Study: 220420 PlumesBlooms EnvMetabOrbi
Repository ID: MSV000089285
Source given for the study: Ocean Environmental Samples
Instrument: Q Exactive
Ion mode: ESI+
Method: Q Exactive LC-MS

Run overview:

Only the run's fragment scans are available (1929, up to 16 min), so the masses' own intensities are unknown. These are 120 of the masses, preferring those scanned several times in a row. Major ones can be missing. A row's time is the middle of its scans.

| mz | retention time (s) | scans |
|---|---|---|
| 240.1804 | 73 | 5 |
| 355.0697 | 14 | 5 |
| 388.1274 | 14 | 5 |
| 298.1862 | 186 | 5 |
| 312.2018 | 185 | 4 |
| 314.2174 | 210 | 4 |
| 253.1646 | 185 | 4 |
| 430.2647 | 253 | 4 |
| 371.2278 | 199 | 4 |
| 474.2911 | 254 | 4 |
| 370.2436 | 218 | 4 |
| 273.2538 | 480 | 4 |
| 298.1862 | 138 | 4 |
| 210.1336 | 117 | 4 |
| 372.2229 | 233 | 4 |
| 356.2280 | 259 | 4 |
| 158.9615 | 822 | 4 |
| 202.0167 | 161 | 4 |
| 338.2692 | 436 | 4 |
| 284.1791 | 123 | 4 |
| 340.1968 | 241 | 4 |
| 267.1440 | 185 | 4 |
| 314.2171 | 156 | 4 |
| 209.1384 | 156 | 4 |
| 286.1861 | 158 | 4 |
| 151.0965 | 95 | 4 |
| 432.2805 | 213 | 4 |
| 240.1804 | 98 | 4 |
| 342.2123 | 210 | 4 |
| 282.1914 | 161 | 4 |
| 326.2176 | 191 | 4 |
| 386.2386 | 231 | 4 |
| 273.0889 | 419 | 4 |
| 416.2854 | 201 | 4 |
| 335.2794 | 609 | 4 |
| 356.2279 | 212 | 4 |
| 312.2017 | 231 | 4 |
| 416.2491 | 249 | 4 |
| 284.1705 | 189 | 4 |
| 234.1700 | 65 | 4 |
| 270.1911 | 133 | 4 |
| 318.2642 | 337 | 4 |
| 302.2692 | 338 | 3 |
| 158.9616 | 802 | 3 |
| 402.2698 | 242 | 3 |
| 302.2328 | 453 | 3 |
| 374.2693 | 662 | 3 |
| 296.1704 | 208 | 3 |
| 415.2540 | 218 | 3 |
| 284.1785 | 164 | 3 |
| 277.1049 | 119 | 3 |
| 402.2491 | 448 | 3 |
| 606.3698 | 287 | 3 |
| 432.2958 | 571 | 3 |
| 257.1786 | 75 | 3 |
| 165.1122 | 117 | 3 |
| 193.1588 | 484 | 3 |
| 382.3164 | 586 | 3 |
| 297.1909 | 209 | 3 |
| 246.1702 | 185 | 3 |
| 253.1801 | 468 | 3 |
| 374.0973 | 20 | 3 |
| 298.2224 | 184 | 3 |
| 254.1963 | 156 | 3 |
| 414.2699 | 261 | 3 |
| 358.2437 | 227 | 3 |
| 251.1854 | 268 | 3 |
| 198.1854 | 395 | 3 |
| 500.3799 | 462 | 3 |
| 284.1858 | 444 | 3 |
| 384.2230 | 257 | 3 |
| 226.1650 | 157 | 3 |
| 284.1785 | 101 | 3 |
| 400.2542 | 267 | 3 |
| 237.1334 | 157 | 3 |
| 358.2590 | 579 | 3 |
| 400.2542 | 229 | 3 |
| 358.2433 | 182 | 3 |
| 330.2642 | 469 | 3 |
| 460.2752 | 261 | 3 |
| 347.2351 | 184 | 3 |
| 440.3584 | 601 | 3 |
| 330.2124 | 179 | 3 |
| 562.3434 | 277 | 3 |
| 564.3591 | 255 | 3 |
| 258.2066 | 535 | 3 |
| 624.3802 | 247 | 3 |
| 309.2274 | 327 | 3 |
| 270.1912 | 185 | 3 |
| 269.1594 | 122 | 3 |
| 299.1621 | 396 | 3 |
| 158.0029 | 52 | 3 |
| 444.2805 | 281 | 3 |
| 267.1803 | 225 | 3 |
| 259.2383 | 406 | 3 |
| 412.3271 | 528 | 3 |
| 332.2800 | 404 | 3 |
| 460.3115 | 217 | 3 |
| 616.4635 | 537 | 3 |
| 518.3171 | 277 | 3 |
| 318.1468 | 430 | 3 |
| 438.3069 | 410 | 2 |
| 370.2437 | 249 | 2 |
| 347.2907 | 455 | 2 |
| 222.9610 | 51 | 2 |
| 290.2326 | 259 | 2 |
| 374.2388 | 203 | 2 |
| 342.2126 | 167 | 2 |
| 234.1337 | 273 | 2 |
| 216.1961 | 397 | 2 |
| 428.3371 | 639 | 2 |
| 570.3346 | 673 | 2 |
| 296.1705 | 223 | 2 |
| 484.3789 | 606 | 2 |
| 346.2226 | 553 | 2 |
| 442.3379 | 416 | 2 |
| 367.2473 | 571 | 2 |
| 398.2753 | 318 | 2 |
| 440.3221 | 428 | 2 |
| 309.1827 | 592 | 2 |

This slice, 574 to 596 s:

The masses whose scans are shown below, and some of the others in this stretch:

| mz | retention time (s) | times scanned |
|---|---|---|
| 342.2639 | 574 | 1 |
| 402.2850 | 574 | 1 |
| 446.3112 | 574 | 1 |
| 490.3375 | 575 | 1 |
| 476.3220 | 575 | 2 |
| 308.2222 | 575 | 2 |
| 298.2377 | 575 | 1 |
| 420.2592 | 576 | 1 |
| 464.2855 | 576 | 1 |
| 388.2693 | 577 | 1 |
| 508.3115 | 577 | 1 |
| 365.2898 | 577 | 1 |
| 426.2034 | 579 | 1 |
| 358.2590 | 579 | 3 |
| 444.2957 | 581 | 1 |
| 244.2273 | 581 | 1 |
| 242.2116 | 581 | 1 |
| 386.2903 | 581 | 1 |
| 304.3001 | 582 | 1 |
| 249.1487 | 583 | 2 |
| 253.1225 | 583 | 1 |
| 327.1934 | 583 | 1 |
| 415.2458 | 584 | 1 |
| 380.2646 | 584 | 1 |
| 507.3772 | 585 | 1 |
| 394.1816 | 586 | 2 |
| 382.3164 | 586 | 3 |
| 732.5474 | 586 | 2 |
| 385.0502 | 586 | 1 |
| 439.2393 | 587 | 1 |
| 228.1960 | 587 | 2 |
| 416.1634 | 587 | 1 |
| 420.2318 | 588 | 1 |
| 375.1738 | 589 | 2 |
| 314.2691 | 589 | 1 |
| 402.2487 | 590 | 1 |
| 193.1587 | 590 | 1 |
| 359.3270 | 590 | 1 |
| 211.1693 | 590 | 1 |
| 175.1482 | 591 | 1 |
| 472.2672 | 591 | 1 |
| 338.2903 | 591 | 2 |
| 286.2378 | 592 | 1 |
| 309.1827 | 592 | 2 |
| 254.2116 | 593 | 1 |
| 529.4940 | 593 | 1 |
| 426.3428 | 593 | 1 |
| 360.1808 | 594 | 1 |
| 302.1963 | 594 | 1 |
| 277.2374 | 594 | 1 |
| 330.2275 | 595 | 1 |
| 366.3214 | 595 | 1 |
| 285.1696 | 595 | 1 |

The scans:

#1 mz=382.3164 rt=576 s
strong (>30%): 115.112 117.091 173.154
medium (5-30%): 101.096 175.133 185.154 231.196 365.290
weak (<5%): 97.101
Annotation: Ion C19H44NO6+, likely [M+NH4]+ of C19H40O6; structure open. Likely class: Organooxygen compounds.
Structure candidates for C19H40O6 [M+NH4]+, most likely first:
- 5,8,11,14-tetramethyl-4,7,10,13,16-pentaoxaicosan-2-ol, CCCCOCC(C)OCC(C)OCC(C)OCC(C)OCC(C)O, p=0.47
- CCCCOC(C)COC(C)COC(C)COC(C)COC(C)CO, p=0.11
- CC(C)COC(C)COC(C)COC(C)COC(C)COC(C)CO, p=0.09
- other, p=0.33
Peak formulas, by exact mass:
- 97.101: C7H13+
- 101.096: C6H13O+
- 115.112: C7H15O+
- 117.091: C6H13O2+
- 173.154: C10H21O2+
- 175.133: C9H19O3+
- 185.154: C11H21O2+
- 365.290: C19H41O6+ (loss of NH3)

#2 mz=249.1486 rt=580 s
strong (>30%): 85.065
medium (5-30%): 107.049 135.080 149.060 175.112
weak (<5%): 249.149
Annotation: The ion is C15H21O3+.
Peak formulas, by exact mass:
- 85.065: C5H9O+
- 107.049: C7H7O+
- 135.080: C9H11O+
- 149.060: C9H9O2+
- 175.112: C12H15O+ (loss of C3H6O2)
- 249.149: precursor

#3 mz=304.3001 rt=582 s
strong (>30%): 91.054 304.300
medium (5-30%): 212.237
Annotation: [M]+ of C21H38N: Benzododecinium, CCCCCCCCCCCC[N+](C)(C)Cc1ccccc1, or an isomer much like it. Likely class: Benzene and substituted derivatives.
Peak formulas, by exact mass:
- 91.054: C7H7+
- 212.237: C14H30N+ (loss of C7H8)
- 304.300: precursor

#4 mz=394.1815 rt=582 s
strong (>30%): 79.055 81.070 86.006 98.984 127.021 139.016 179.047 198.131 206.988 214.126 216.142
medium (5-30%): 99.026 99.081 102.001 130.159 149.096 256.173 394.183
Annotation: Ranked ion formulas (unconfirmed): C17H33NO5PS+, score 0.73. The first would be C17H32NO5PS as [M+H]+. Assuming C17H33NO5PS+: fragment formulas: 256.173 C14H26NOS+, 216.142 C11H22NOS+, 214.126 C11H20NOS+, 206.988 C6H8O4PS+, 198.131 C11H20NS+, 179.047 C6H12O4P+, 149.096 C10H13O+, 139.016 C3H8O4P+, 130.159 C8H20N+, 127.021 C6H7OS+, 102.001 C3H4NOS+, 99.081 C6H11O+, 99.026 C5H7S+, 98.984 H4O4P+, 86.006 C3H4NS+, 81.070 C6H9+, 79.055 C6H7+.

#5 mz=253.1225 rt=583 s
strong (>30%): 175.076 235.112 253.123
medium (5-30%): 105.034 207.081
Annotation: Ion C17H17O2+, likely [M+H]+ of C17H16O2; structure open.
Peak formulas, by exact mass:
- 105.034: C7H5O+
- 175.076: C11H11O2+ (loss of C6H6)
- 207.081: C15H11O+ (loss of C2H6O)
- 235.112: C17H15O+ (loss of H2O)
- 253.123: precursor

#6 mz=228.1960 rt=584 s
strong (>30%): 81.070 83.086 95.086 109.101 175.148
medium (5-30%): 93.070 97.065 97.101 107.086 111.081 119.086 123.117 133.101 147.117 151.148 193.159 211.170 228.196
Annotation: The ion is C13H26NO2+. Likely class: Fatty Acyls.
Peak formulas, by exact mass:
- 81.070: C6H9+
- 83.086: C6H11+
- 93.070: C7H9+
- 95.086: C7H11+
- 97.065: C6H9O+
- 97.101: C7H13+
- 107.086: C8H11+
- 109.101: C8H13+
- 111.081: C7H11O+
- 119.086: C9H11+
- 123.117: C9H15+
- 147.117: C11H15+
- 151.148: C11H19+ (loss of C2H7NO2)
- 175.148: C13H19+ (loss of 2 H2O + NH3)
- 193.159: C13H21O+ (loss of H2O + NH3)
- 211.170: C13H23O2+ (loss of NH3)
- 228.196: precursor

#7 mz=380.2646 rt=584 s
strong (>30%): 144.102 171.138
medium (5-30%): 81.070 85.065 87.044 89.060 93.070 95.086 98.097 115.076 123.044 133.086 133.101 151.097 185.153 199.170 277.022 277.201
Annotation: Ranked ion formulas (unconfirmed): C18H38NO7+, score 0.83. Assuming C18H38NO7+: peaks explained: 277.201 C14H29O5+, 199.170 C12H23O2+, 185.153 C11H21O2+, 171.138 C10H19O2+, 151.097 C6H15O4+, 123.044 C7H7O2+, 115.076 C6H11O2+, 95.086 C7H11+, 93.070 C7H9+, 89.060 C4H9O2+, 87.044 C4H7O2+, 85.065 C5H9O+, 81.070 C6H9+.

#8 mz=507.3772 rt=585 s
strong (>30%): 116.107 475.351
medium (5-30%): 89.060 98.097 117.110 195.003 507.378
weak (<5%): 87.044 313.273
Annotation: Precursor loses CH4O to 475.351. Low-mass fragments fit 116.107 C6H14NO+, 98.097 C6H12N+, 89.060 C4H9O2+.

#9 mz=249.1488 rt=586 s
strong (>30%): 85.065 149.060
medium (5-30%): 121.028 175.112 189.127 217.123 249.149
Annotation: The ion is C15H21O3+.
Peak formulas, by exact mass:
- 85.065: C5H9O+
- 121.028: C7H5O2+
- 149.060: C9H9O2+
- 175.112: C12H15O+ (loss of C3H6O2)
- 189.127: C13H17O+ (loss of C2H4O2)
- 217.123: C14H17O2+ (loss of CH4O)
- 249.149: precursor

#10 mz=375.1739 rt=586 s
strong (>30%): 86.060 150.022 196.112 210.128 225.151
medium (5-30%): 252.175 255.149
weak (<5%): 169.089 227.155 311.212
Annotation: Ranked ion formulas (unconfirmed): C20H27N2O3S+, score 0.78. The first would be C20H26N2O3S as [M+H]+. Assuming C20H27N2O3S+: assigned ions: 311.212 C20H27N2O+, 255.149 C16H19N2O+, 252.175 C18H22N+, 210.128 C15H16N+, 196.112 C14H14N+, 150.022 C4H8NO3S+, 86.060 C4H8NO+.

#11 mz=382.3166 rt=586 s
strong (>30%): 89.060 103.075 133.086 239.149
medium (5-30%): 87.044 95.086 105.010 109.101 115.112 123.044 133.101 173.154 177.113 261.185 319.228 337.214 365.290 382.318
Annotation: Ion C19H44NO6+, likely [M+NH4]+ of C19H40O6; structure open. Likely class: Organooxygen compounds.
Peak formulas, by exact mass:
- 87.044: C4H7O2+
- 89.060: C4H9O2+
- 95.086: C7H11+
- 103.075: C5H11O2+
- 109.101: C8H13+
- 115.112: C7H15O+
- 123.044: C7H7O2+
- 173.154: C10H21O2+
- 177.113: C8H17O4+
- 239.149: C10H23O6+
- 365.290: C19H41O6+ (loss of NH3)
- 382.318: precursor

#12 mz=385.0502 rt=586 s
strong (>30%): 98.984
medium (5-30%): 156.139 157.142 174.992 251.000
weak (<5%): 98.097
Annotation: Ion C12H25Cl3O5P+, likely [M+H]+ of C12H24Cl3O5P; structure open. Likely class: Organic phosphoric acids and derivatives.
Structure candidates for C12H24Cl3O5P [M+H]+, most likely first:
- CC(CCl)OCC(C)OP(=O)(OC(C)CCl)OC(C)CCl (in silico), p=0.06
- 3-(3-chloropropoxy)propyl bis(3-chloropropyl) phosphate, O=P(OCCCCl)(OCCCCl)OCCCOCCCCl, p=0.04
- CC(Cl)COC(C)COP(=O)(OCC(C)Cl)OCC(C)Cl (in silico), p=0.03
- other, p=0.87

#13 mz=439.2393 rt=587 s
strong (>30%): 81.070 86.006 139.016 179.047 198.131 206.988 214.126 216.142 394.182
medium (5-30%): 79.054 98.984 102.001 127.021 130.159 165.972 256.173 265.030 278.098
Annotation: Precursor loses C2H7N to 394.182. Low-mass fragments fit 130.159 C8H20N+, 81.070 C6H9+, 79.054 C6H7+.

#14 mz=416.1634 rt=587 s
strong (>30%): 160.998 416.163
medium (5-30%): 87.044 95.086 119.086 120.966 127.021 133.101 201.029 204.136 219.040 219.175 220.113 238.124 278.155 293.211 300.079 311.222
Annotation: Low-mass fragments fit 119.086 C9H11+, 95.086 C7H11+, 87.044 C4H7O2+.

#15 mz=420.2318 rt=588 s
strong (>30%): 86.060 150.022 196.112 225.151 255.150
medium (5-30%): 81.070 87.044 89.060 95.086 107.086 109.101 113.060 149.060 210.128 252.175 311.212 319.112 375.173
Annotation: Ranked ion formulas (unconfirmed): C22H34N3O3S+, score 0.52. The first would be C22H33N3O3S as [M+H]+. Assuming C22H34N3O3S+: peaks explained: 319.112 C16H19N2O3S+, 311.212 C20H27N2O+, 255.150 C16H19N2O+, 150.022 C4H8NO3S+, 149.060 C9H9O2+, 113.060 C6H9O2+, 109.101 C8H13+, 107.086 C8H11+, 95.086 C7H11+, 87.044 C4H7O2+, 86.060 C4H8NO+, 81.070 C6H9+.

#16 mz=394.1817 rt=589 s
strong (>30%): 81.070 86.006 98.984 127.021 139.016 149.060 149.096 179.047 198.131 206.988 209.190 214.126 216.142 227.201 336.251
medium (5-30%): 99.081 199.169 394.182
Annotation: Ranked ion formulas (unconfirmed): C17H33NO5PS+, score 0.58. The first would be C17H32NO5PS as [M+H]+. Assuming C17H33NO5PS+: assigned product ions: 227.201 C14H27O2+, 216.142 C11H22NOS+, 214.126 C11H20NOS+, 209.190 C14H25O+, 206.988 C6H8O4PS+, 199.169 C12H23O2+, 198.131 C11H20NS+, 179.047 C6H12O4P+, 149.096 C10H13O+, 149.060 C9H9O2+, 139.016 C3H8O4P+, 127.021 C6H7OS+, 99.081 C6H11O+, 98.984 H4O4P+, 86.006 C3H4NS+, 81.070 C6H9+.

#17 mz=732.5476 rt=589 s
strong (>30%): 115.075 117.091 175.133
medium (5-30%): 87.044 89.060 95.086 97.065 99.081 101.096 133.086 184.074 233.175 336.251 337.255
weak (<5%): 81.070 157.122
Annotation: Tentatively PPG (12), CC(O)COC(C)COC(C)COC(C)COC(C)COC(C)COC(C)COC(C)COC(C)COC(C)COC(C)COC(C)CO (C36H74O13, [M+NH4]+). Likely class: Organooxygen compounds.
Structure candidates for C36H74O13 [M+NH4]+, most likely first:
- PPG (12), CC(O)COC(C)COC(C)COC(C)COC(C)COC(C)COC(C)COC(C)COC(C)COC(C)COC(C)COC(C)CO, p=0.67
- OCCCOCCCOCCCOCCCOCCCOCCCOCCCOCCCOCCCOCCCOCCCOCCCO, p=0.05
- other, p=0.28
Peak formulas, by exact mass:
- 81.070: C6H9+
- 87.044: C4H7O2+
- 89.060: C4H9O2+
- 95.086: C7H11+
- 97.065: C6H9O+
- 99.081: C6H11O+
- 101.096: C6H13O+
- 115.075: C6H11O2+
- 117.091: C6H13O2+
- 157.122: C9H17O2+
- 175.133: C9H19O3+
- 233.175: C12H25O4+

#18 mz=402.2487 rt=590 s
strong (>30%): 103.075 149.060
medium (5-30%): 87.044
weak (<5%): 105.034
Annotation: Level 4: C20H32O7 | [M+NH4]+.
Peak formulas, by exact mass:
- 87.044: C4H7O2+
- 103.075: C5H11O2+
- 105.034: C7H5O+
- 149.060: C9H9O2+

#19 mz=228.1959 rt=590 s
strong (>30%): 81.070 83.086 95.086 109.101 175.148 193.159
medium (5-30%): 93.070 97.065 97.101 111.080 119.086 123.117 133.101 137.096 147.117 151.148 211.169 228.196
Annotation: The ion is C13H26NO2+. Likely class: Fatty Acyls.
Peak formulas, by exact mass:
- 81.070: C6H9+
- 83.086: C6H11+
- 93.070: C7H9+
- 95.086: C7H11+
- 97.065: C6H9O+
- 97.101: C7H13+
- 109.101: C8H13+
- 111.080: C7H11O+
- 119.086: C9H11+
- 123.117: C9H15+
- 147.117: C11H15+
- 151.148: C11H19+ (loss of C2H7NO2)
- 175.148: C13H19+ (loss of 2 H2O + NH3)
- 193.159: C13H21O+ (loss of H2O + NH3)
- 211.169: C13H23O2+ (loss of NH3)
- 228.196: precursor

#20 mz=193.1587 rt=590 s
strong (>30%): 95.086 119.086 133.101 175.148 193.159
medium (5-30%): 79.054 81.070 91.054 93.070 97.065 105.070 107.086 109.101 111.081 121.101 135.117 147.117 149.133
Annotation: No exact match. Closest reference: 12-Hydroxy lauric acid, O=C(O)CCCCCCCCCCCO ([M+H-2H2O]+ 181.1587), shifted by +12.0000 (+C). That gives C13H21O+. The link is tentative.
Peak formulas, by exact mass:
- 79.054: C6H7+
- 81.070: C6H9+
- 91.054: C7H7+
- 93.070: C7H9+
- 95.086: C7H11+ (loss of C6H10O)
- 97.065: C6H9O+ (loss of C7H12)
- 105.070: C8H9+ (loss of C5H12O)
- 107.086: C8H11+ (loss of C5H10O)
- 109.101: C8H13+ (loss of C5H8O)
- 111.081: C7H11O+ (loss of C6H10)
- 119.086: C9H11+ (loss of C4H10O)
- 121.101: C9H13+ (loss of C4H8O)
- 135.117: C10H15+ (loss of C3H6O)
- 147.117: C11H15+ (loss of C2H6O)
- 149.133: C11H17+ (loss of C2H4O)
- 175.148: C13H19+ (loss of H2O)
- 193.159: precursor

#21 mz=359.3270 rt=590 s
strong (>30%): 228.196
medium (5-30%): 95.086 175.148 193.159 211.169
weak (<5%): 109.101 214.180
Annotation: Tentative composition C20H43N2O3+. The call may need more than this one scan.
Peak formulas, by exact mass:
- 95.086: C7H11+
- 109.101: C8H13+
- 175.148: C13H19+
- 193.159: C13H21O+
- 214.180: C12H24NO2+
- 228.196: C13H26NO2+

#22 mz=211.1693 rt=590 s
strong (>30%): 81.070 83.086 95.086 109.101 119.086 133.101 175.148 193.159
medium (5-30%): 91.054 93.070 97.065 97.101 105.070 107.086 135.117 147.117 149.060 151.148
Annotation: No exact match. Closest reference: 3-hydroxylauric acid, CCCCCCCCCC(O)CC(=O)O ([M+H-H2O]+ 199.1693), shifted by +12.0000 (+C). Ion formula C13H23O2+. The link is tentative.
Peak formulas, by exact mass:
- 81.070: C6H9+
- 83.086: C6H11+
- 91.054: C7H7+
- 93.070: C7H9+
- 95.086: C7H11+
- 97.065: C6H9O+
- 97.101: C7H13+
- 105.070: C8H9+
- 107.086: C8H11+
- 109.101: C8H13+
- 135.117: C10H15+ (loss of C3H8O2)
- 147.117: C11H15+
- 151.148: C11H19+ (loss of C2H4O2)
- 175.148: C13H19+ (loss of 2 H2O)
- 193.159: C13H21O+ (loss of H2O)

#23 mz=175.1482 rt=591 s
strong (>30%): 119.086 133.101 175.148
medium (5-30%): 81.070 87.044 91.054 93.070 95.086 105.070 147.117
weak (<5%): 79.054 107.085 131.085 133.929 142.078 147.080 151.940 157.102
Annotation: The ion is C13H19+.
Peak formulas, by exact mass:
- 79.054: C6H7+ (loss of C7H12)
- 81.070: C6H9+ (loss of C7H10)
- 91.054: C7H7+ (loss of C6H12)
- 93.070: C7H9+ (loss of C6H10)
- 95.086: C7H11+ (loss of C6H8)
- 105.070: C8H9+ (loss of C5H10)
- 107.085: C8H11+ (loss of C5H8)
- 119.086: C9H11+ (loss of C4H8)
- 131.085: C10H11+ (loss of C3H8)
- 147.117: C11H15+ (loss of C2H4)
- 175.148: precursor

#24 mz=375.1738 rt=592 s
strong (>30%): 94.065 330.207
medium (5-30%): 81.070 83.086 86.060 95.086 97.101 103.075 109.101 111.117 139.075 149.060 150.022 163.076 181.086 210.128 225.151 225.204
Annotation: Low-mass fragments fit 139.075 C8H11O2+, 111.117 C8H15+, 109.101 C8H13+, 103.075 C5H11O2+, 97.101 C7H13+, 95.086 C7H11+, 94.065 C6H8N+, 86.060 C4H8NO+, 83.086 C6H11+, 81.070 C6H9+.

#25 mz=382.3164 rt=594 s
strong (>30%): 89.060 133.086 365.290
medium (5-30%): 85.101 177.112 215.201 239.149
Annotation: Ion C19H44NO6+, likely [M+NH4]+ of C19H40O6; structure open. Likely class: Organooxygen compounds.
Peak formulas, by exact mass:
- 85.101: C6H13+
- 89.060: C4H9O2+
- 177.112: C8H17O4+
- 239.149: C10H23O6+
- 365.290: C19H41O6+ (loss of NH3)

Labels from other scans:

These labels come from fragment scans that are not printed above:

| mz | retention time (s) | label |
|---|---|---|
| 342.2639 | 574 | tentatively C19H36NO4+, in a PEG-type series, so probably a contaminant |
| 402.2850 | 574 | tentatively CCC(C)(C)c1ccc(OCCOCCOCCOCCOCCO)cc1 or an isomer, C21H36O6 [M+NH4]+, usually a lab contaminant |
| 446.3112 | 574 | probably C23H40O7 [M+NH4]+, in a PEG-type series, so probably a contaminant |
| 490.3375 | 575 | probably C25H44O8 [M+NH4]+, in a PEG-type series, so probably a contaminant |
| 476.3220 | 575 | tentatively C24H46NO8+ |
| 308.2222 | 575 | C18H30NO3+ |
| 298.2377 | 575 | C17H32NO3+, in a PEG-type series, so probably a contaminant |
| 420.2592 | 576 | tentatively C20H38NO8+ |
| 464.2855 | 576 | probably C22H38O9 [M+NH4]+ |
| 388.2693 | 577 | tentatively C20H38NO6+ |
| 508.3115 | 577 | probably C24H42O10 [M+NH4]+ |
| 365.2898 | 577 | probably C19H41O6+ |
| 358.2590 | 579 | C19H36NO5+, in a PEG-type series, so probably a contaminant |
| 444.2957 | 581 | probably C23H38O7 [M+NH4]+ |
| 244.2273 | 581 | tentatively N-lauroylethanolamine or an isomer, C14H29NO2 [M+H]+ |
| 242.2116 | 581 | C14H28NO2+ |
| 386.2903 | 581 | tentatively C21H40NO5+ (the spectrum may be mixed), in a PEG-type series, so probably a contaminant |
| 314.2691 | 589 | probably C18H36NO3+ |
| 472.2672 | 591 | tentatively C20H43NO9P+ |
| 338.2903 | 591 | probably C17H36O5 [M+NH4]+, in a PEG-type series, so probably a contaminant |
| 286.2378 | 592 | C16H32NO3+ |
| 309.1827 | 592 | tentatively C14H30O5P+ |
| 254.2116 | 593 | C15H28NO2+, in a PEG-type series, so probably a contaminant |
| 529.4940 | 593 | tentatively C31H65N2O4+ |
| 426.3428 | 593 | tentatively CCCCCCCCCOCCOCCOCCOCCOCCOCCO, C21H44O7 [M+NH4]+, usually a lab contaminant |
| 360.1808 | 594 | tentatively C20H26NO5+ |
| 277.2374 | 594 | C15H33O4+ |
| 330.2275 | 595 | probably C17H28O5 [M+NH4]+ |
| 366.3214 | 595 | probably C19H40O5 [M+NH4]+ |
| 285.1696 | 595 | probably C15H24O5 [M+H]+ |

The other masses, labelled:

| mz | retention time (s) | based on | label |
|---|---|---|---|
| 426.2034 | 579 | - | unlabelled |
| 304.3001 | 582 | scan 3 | Benzododecinium or an isomer, C21H38N [M]+, usually a lab contaminant |
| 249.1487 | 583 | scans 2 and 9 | C15H21O3+ |
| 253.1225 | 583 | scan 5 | probably C17H16O2 [M+H]+ |
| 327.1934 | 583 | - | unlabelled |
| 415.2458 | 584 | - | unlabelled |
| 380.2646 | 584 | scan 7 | unlabelled |
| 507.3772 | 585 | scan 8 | unlabelled |
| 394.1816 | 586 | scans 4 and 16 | unlabelled |
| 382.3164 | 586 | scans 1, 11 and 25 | probably C19H40O6 [M+NH4]+, in a PEG-type series, so probably a contaminant |
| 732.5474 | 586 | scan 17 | tentatively PPG (12), C36H74O13 [M+NH4]+, usually a lab contaminant |
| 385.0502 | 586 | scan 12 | probably C12H24Cl3O5P [M+H]+ |
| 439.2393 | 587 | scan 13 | unlabelled |
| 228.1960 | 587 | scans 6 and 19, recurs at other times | C13H26NO2+ (perhaps background, or a peak's tail) |
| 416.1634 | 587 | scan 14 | unlabelled |
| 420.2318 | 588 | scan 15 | unlabelled |
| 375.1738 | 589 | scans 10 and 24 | unlabelled |
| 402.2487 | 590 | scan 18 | probably C20H32O7 [M+NH4]+ |
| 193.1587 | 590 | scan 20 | C13H21O+ |
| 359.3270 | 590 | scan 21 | tentatively C20H43N2O3+ |
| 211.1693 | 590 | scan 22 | C13H23O2+ |
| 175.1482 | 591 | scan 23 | C13H19+ |
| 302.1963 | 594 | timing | probably [M+NH4]+ of the molecule that gives 285.1696 (C15H24O5) |

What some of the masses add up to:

- At 595 s, 2 masses probably come from one molecule, C15H24O5: 285.1696 [M+H]+ and 302.1963 [M+NH4]+.